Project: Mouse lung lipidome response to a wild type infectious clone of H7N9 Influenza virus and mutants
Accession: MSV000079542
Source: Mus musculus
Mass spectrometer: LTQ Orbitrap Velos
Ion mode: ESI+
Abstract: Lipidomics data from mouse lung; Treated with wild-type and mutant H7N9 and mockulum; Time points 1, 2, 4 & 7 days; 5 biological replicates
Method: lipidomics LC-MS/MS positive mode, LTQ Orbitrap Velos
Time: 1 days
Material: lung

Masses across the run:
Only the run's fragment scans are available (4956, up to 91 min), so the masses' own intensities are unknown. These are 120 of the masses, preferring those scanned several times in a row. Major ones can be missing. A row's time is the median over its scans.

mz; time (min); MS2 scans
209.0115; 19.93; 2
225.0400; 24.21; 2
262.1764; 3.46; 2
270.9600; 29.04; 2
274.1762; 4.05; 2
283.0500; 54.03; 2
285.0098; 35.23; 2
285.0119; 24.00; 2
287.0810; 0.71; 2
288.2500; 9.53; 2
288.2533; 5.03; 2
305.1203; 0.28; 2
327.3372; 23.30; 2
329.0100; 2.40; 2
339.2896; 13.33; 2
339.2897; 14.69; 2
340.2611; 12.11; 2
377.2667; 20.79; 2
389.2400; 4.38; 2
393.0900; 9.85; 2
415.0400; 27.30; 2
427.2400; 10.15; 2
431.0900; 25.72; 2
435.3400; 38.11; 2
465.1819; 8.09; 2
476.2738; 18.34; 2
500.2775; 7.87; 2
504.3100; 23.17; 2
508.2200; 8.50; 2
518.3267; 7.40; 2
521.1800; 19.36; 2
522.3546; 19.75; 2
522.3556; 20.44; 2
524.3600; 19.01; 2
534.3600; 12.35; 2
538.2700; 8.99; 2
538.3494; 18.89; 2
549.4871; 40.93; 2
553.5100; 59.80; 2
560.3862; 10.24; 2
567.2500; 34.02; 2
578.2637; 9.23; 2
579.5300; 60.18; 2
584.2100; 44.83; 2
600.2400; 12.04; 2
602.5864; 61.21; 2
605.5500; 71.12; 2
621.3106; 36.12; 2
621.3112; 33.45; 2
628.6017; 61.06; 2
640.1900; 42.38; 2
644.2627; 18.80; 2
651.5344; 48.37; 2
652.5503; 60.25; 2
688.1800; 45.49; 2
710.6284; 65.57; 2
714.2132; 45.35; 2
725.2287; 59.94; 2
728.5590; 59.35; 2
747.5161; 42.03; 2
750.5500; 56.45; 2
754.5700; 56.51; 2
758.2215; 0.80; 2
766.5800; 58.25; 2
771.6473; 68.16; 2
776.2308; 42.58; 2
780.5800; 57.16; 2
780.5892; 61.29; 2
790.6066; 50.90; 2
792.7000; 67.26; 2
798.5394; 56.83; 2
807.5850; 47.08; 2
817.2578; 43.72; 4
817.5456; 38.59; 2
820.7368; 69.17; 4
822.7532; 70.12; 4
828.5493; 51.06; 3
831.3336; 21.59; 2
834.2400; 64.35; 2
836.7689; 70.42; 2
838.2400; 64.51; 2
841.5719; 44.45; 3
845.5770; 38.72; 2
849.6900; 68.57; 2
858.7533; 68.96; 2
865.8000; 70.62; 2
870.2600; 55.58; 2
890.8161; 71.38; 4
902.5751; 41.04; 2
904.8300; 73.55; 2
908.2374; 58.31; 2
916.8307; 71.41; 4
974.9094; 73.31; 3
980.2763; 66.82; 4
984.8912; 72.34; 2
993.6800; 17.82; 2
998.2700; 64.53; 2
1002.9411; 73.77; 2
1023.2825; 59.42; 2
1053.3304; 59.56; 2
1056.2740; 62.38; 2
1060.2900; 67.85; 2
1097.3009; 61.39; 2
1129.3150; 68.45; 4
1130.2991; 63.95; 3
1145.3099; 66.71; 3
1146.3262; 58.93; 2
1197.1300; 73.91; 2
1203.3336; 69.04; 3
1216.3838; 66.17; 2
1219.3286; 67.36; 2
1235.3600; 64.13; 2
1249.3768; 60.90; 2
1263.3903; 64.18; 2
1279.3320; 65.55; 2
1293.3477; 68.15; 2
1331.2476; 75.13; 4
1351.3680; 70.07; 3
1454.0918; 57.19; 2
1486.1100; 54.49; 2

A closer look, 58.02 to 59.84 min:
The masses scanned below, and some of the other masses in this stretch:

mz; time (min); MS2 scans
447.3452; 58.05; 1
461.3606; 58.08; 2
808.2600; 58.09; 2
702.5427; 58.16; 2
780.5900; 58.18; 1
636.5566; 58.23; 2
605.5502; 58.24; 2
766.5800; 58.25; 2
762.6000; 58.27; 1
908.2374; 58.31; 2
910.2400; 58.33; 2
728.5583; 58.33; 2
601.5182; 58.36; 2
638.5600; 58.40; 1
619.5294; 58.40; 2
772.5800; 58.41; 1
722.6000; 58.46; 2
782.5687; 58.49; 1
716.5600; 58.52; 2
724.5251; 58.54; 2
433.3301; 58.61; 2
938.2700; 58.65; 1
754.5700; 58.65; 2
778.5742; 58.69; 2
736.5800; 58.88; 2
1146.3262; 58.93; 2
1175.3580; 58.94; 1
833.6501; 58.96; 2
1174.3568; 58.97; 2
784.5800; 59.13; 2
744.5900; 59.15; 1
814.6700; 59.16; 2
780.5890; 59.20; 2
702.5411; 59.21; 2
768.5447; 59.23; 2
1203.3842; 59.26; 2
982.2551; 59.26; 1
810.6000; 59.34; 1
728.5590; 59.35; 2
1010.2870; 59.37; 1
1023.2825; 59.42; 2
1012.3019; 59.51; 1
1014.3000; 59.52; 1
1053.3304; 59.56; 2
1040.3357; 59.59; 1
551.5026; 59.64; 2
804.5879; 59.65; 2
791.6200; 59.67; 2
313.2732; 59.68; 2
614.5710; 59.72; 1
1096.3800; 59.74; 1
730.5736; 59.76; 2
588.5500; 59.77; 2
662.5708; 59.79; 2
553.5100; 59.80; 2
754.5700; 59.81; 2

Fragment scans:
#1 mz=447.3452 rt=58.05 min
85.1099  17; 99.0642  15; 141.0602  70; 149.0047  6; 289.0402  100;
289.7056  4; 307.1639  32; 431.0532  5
Tentative composition C28H47O4+. This scan alone may not settle the call. Much of the strong signal is not assigned to this ion.

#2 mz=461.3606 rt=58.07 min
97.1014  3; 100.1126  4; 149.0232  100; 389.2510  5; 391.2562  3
Ion C29H49O4+, likely [M+H]+ of C29H48O4; structure open. Likely class: Benzene and substituted derivatives.
Possible structures for C29H48O4 [M+H]+ (probability):
- 20% 1-O-decyl 2-O-undecyl benzene-1,2-dicarboxylate, CCCCCCCCCCCOC(=O)c1ccccc1C(=O)OCCCCCCCCCC
- 7% 2-henicosoxycarbonylbenzoic acid, CCCCCCCCCCCCCCCCCCCCCOC(=O)c1ccccc1C(=O)O
- 73% something else
Assigned peaks:
- m/z 149.0232 C8H5O3+

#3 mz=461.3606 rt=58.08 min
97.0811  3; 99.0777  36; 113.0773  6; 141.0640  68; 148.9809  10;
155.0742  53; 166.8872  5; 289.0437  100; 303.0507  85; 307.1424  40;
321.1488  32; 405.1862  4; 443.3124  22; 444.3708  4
Tentative composition C29H49O4+. This scan alone may not settle the call. Much of the strong signal is not assigned to this ion.

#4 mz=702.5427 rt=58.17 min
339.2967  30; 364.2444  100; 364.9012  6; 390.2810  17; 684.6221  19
The ion is C39H77NO7P+. This scan alone may not settle the call.

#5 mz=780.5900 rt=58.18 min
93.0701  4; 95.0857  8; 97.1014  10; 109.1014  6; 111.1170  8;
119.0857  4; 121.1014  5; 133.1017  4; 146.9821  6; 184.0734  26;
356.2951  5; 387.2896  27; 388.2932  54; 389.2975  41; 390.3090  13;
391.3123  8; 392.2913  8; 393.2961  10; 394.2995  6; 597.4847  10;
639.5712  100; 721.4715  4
Tentative composition C45H83NO7P+. This scan alone may not settle the call.
Assigned peaks:
- m/z 93.0701 C7H9+
- m/z 95.0857 C7H11+
- m/z 97.1014 C7H13+
- m/z 109.1014 C8H13+
- m/z 111.1170 C8H15+
- m/z 119.0857 C9H11+
- m/z 121.1014 C9H13+
- m/z 133.1017 C10H13+
- m/z 184.0734 C5H15NO4P+
- m/z 356.2951 C24H38NO+
- m/z 387.2896 C25H39O3+
- m/z 392.2913 C20H43NO4P+
- m/z 597.4847 C32H70O7P+ loss of C13H13N
- m/z 639.5712 C43H75O3+ loss of C2H8NO4P

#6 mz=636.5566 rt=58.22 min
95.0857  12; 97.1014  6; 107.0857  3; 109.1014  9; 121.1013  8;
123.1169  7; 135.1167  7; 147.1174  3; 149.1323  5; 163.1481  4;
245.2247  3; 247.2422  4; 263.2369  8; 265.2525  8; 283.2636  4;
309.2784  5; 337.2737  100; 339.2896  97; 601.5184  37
Level 3: DG 18:1_18:2 | C39H70O5 | [M+NH4]+.
Assigned peaks:
- m/z 95.0857 C7H11+
- m/z 97.1014 C7H13+
- m/z 109.1014 C8H13+
- m/z 121.1013 C9H13+
- m/z 123.1169 C9H15+
- m/z 135.1167 C10H15+
- m/z 149.1323 C11H17+
- m/z 263.2369 C18H31O+
- m/z 265.2525 C18H33O+
- m/z 309.2784 C20H37O2+
- m/z 337.2737 C21H37O3+
- m/z 339.2896 C21H39O3+
- m/z 601.5184 C39H69O4+ loss of H2O + NH3

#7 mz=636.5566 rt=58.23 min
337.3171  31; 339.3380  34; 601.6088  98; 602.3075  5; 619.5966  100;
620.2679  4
Reads as inorganic or metal-containing ion.

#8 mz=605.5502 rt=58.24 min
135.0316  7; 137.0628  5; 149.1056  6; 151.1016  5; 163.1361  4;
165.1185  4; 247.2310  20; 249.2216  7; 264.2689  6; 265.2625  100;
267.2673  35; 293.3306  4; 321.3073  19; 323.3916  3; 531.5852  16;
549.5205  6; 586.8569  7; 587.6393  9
The ion is C39H73O4+. This scan alone may not settle the call.

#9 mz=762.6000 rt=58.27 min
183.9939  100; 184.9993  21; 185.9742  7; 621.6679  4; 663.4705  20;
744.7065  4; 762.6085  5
Tentative composition C42H85NO8P+. This scan alone may not settle the call.

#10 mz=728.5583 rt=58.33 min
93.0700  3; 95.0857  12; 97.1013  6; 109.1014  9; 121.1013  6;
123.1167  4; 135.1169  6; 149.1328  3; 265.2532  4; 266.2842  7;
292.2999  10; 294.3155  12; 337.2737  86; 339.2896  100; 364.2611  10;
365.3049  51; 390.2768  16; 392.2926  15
Ion C41H79NO7P+, likely [M+H]+ of C41H78NO7P; structure open. Likely class: Glycerophospholipids.
Assigned peaks:
- m/z 95.0857 C7H11+
- m/z 97.1013 C7H13+
- m/z 109.1014 C8H13+
- m/z 121.1013 C9H13+
- m/z 123.1167 C9H15+
- m/z 135.1169 C10H15+
- m/z 266.2842 C18H36N+
- m/z 292.2999 C20H38N+
- m/z 294.3155 C20H40N+
- m/z 337.2737 C21H37O3+
- m/z 339.2896 C21H39O3+
- m/z 364.2611 C18H39NO4P+
- m/z 365.3049 C23H41O3+
- m/z 390.2768 C20H41NO4P+
- m/z 392.2926 C20H43NO4P+

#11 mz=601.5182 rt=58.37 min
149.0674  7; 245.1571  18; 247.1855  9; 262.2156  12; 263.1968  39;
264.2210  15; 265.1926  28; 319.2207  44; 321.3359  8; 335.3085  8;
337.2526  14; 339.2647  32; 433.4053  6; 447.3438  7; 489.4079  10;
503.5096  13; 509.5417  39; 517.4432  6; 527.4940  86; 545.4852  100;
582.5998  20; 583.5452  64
Tentative composition C39H69O4+. This scan alone may not settle the call. Much of the strong signal is not assigned to this ion.

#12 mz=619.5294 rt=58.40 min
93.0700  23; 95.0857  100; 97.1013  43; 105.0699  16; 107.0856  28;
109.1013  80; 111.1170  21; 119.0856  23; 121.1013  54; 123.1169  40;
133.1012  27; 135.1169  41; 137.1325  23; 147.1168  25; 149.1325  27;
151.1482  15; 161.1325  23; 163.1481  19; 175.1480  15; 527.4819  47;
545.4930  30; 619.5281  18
Ion C39H71O5+, likely [M+H]+ of C39H70O5; structure open.
Assigned peaks:
- m/z 93.0700 C7H9+
- m/z 95.0857 C7H11+
- m/z 97.1013 C7H13+
- m/z 105.0699 C8H9+
- m/z 107.0856 C8H11+
- m/z 109.1013 C8H13+
- m/z 111.1170 C8H15+
- m/z 119.0856 C9H11+
- m/z 121.1013 C9H13+
- m/z 123.1169 C9H15+
- m/z 133.1012 C10H13+
- m/z 135.1169 C10H15+
- m/z 137.1325 C10H17+
- m/z 147.1168 C11H15+
- m/z 149.1325 C11H17+
- m/z 151.1482 C11H19+
- m/z 161.1325 C12H17+
- m/z 163.1481 C12H19+
- m/z 175.1480 C13H19+
- m/z 527.4819 C36H63O2+ loss of C3H8O3
- m/z 545.4930 C36H65O3+ loss of C3H6O2
- m/z 619.5281 precursor

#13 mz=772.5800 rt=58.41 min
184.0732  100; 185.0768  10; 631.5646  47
The ion is C43H83NO8P+. Likely class: Glycerophospholipids.
Assigned peaks:
- m/z 184.0732 C5H15NO4P+
- m/z 631.5646 C41H75O4+ loss of C2H8NO4P

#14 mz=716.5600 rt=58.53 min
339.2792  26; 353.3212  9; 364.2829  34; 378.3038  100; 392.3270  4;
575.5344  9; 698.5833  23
The ion is C40H79NO7P+. Likely class: Glycerophospholipids. This scan alone may not settle the call.
Assigned peaks:
- m/z 353.3212 C26H41+

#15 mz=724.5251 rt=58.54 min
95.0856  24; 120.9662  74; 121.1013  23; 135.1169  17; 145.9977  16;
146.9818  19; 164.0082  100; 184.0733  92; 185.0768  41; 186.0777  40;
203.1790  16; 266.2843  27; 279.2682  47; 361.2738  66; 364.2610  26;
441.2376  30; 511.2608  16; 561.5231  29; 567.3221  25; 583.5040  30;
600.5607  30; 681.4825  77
The ion is C39H76NNaO7P+. Likely class: Glycerophospholipids.
Assigned peaks:
- m/z 95.0856 C7H11+
- m/z 121.1013 C9H13+
- m/z 135.1169 C10H15+
- m/z 145.9977 C2H6NNaO3P+
- m/z 146.9818 C2H5NaO4P+
- m/z 164.0082 C2H8NNaO4P+
- m/z 203.1790 C15H23+
- m/z 266.2843 C18H36N+
- m/z 279.2682 C19H35O+
- m/z 361.2738 C23H37O3+
- m/z 441.2376 C21H39NaO6P+
- m/z 583.5040 C37H68NaO3+ loss of C2H8NO4P
- m/z 681.4825 C37H71NaO7P+ loss of C2H5N

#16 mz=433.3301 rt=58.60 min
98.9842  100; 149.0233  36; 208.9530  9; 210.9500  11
Tentative composition C27H45O4+. Much of the strong signal is not assigned to this ion.

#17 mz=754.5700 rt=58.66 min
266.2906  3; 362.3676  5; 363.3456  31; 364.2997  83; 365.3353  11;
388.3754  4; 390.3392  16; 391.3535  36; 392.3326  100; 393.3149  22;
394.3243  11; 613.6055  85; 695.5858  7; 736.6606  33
Tentative composition C43H81NO7P+. This scan alone may not settle the call.
Assigned peaks:
- m/z 392.3326 C28H42N+

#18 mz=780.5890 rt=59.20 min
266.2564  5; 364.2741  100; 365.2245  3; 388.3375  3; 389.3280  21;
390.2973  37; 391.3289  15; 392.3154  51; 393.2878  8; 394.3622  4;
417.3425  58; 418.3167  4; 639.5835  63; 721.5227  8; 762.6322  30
The ion is C45H83NO7P+. Likely class: Glycerophospholipids.
Assigned peaks:
- m/z 392.3154 C24H42NO3+
- m/z 639.5835 C40H80O3P+ loss of C5H3NO4

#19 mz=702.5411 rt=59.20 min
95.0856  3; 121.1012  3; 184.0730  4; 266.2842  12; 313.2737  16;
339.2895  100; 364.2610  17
Ion C39H77NO7P+, likely [M+H]+ of C39H76NO7P; structure open. Likely class: Glycerophospholipids.
Assigned peaks:
- m/z 184.0730 C5H15NO4P+
- m/z 266.2842 C18H36N+
- m/z 313.2737 C19H37O3+
- m/z 339.2895 C21H39O3+
- m/z 364.2610 C18H39NO4P+

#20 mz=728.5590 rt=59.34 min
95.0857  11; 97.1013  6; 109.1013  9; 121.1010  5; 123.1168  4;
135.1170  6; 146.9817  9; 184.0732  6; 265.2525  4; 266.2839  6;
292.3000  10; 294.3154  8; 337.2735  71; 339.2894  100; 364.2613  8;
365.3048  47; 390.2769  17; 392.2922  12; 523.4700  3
Ion C41H79NO7P+, likely [M+H]+ of C41H78NO7P; structure open. Likely class: Glycerophospholipids.
Assigned peaks:
- m/z 95.0857 C7H11+
- m/z 97.1013 C7H13+
- m/z 109.1013 C8H13+
- m/z 121.1010 C9H13+
- m/z 123.1168 C9H15+
- m/z 135.1170 C10H15+
- m/z 184.0732 C5H15NO4P+
- m/z 266.2839 C18H36N+
- m/z 292.3000 C20H38N+
- m/z 294.3154 C20H40N+
- m/z 337.2735 C21H37O3+
- m/z 339.2894 C21H39O3+
- m/z 364.2613 C18H39NO4P+
- m/z 365.3048 C23H41O3+
- m/z 390.2769 C20H41NO4P+
- m/z 392.2922 C20H43NO4P+

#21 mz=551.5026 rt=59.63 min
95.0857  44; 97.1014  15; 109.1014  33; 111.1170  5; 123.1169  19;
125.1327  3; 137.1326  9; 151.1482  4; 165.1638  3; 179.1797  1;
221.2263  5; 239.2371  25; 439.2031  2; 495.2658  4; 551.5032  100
The ion is C35H67O4+.
Assigned peaks:
- m/z 95.0857 C7H11+
- m/z 97.1014 C7H13+
- m/z 109.1014 C8H13+
- m/z 111.1170 C8H15+
- m/z 123.1169 C9H15+
- m/z 125.1327 C9H17+
- m/z 137.1326 C10H17+
- m/z 151.1482 C11H19+
- m/z 165.1638 C12H21+
- m/z 221.2263 C16H29+
- m/z 239.2371 C16H31O+
- m/z 551.5032 precursor

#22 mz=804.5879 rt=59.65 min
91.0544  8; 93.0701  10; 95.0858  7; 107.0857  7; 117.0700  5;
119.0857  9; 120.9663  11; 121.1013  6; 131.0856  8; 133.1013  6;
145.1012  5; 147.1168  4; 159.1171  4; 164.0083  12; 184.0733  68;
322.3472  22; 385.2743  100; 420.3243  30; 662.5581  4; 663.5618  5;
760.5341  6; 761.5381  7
The ion is C47H83NO7P+.
Assigned peaks:
- m/z 91.0544 C7H7+
- m/z 93.0701 C7H9+
- m/z 95.0858 C7H11+
- m/z 107.0857 C8H11+
- m/z 117.0700 C9H9+
- m/z 119.0857 C9H11+
- m/z 121.1013 C9H13+
- m/z 131.0856 C10H11+
- m/z 133.1013 C10H13+
- m/z 145.1012 C11H13+
- m/z 184.0733 C5H15NO4P+
- m/z 322.3472 C22H44N+
- m/z 385.2743 C25H37O3+

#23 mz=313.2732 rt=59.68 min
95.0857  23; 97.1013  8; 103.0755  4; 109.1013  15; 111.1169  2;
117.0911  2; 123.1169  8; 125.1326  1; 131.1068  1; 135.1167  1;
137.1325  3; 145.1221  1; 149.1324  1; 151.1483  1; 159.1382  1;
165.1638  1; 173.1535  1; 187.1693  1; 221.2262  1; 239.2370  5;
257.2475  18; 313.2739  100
The ion is C19H37O3+. Likely class: Glycerolipids.
Assigned peaks:
- m/z 95.0857 C7H11+
- m/z 97.1013 C7H13+
- m/z 103.0755 C5H11O2+
- m/z 109.1013 C8H13+
- m/z 111.1169 C8H15+
- m/z 117.0911 C6H13O2+ loss of C13H24O
- m/z 123.1169 C9H15+ loss of C10H22O3
- m/z 125.1326 C9H17+ loss of C10H20O3
- m/z 135.1167 C10H15+
- m/z 137.1325 C10H17+ loss of C9H20O3
- m/z 151.1483 C11H19+ loss of C8H18O3
- m/z 165.1638 C12H21+ loss of C7H16O3
- m/z 221.2262 C16H29+ loss of C3H8O3
- m/z 239.2370 C16H31O+ loss of C3H6O2
- m/z 257.2475 C16H33O2+ loss of C3H4O
- m/z 313.2739 precursor

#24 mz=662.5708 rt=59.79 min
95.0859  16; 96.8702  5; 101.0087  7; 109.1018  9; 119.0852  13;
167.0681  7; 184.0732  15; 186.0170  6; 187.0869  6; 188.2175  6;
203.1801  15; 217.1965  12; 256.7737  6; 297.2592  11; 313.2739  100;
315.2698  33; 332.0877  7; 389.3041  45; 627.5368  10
Level 3: DG 16:0_22:4 | C41H72O5 | [M+NH4]+.
Assigned peaks:
- m/z 95.0859 C7H11+
- m/z 109.1018 C8H13+
- m/z 119.0852 C9H11+
- m/z 203.1801 C15H23+
- m/z 297.2592 C22H33+
- m/z 313.2739 C19H37O3+
- m/z 315.2698 C22H35O+
- m/z 389.3041 C25H41O3+
- m/z 627.5368 C41H71O4+ loss of H2O + NH3

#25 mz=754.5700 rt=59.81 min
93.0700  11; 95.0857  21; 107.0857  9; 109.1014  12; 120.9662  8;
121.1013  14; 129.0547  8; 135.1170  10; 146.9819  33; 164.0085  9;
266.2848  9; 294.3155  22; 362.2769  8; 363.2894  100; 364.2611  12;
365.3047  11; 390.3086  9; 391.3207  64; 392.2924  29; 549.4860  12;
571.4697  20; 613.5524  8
The ion is C43H81NO7P+.
Assigned peaks:
- m/z 93.0700 C7H9+
- m/z 95.0857 C7H11+
- m/z 107.0857 C8H11+
- m/z 109.1014 C8H13+
- m/z 121.1013 C9H13+
- m/z 129.0547 C6H9O3+
- m/z 135.1170 C10H15+
- m/z 266.2848 C18H36N+
- m/z 294.3155 C20H40N+
- m/z 363.2894 C23H39O3+
- m/z 364.2611 C18H39NO4P+
- m/z 365.3047 C23H41O3+
- m/z 391.3207 C25H43O3+
- m/z 392.2924 C20H43NO4P+
- m/z 549.4860 C35H65O4+
- m/z 571.4697 C37H63O4+

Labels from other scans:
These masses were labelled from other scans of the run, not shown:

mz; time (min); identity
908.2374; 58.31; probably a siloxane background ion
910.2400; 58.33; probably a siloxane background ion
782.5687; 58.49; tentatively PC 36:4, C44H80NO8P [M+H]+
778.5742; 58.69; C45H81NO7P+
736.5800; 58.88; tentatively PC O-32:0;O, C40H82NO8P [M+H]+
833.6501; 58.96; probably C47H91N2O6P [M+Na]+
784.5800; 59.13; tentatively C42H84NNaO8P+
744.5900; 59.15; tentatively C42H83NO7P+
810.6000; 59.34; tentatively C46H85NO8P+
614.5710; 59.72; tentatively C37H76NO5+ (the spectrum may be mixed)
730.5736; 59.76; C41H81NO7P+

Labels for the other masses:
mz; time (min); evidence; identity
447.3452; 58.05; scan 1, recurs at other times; tentatively C28H47O4+ (the spectrum may be mixed) (perhaps background, or a peak's tail)
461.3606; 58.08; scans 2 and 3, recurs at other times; probably C29H48O4 [M+H]+ (perhaps background, or a peak's tail)
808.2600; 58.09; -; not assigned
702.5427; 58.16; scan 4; probably C39H77NO7P+
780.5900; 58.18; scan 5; tentatively C45H83NO7P+
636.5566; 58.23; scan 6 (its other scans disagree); DG 18:1_18:2, C39H70O5 [M+NH4]+
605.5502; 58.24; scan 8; probably C39H73O4+
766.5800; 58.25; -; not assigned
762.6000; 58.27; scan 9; tentatively C42H85NO8P+
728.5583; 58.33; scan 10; probably C41H78NO7P [M+H]+
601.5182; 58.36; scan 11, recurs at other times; tentatively C39H69O4+ (the spectrum may be mixed) (perhaps background, or a peak's tail)
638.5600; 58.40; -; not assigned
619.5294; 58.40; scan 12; probably C39H70O5 [M+H]+
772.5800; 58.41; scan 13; C43H83NO8P+
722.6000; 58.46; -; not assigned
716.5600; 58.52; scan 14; probably C40H79NO7P+
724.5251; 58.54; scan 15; C39H76NNaO7P+
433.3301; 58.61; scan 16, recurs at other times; tentatively C27H45O4+ (the spectrum may be mixed) (perhaps background, or a peak's tail)
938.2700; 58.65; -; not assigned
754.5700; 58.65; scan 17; tentatively C43H81NO7P+
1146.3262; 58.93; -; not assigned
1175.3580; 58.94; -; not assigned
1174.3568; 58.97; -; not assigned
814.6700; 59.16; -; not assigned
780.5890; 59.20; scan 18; C45H83NO7P+
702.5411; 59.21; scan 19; probably C39H76NO7P [M+H]+
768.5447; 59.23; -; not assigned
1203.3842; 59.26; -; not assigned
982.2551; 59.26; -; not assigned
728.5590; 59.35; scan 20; probably C41H78NO7P [M+H]+
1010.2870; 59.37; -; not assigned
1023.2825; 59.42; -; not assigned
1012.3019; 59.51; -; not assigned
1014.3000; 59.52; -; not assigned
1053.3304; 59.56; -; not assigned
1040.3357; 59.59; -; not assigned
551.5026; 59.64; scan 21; C35H67O4+
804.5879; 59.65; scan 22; C47H83NO7P+
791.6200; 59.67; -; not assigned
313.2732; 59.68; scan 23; C19H37O3+
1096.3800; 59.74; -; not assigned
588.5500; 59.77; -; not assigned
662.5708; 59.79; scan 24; DG 16:0_22:4, C41H72O5 [M+NH4]+
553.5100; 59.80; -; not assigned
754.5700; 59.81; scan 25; C43H81NO7P+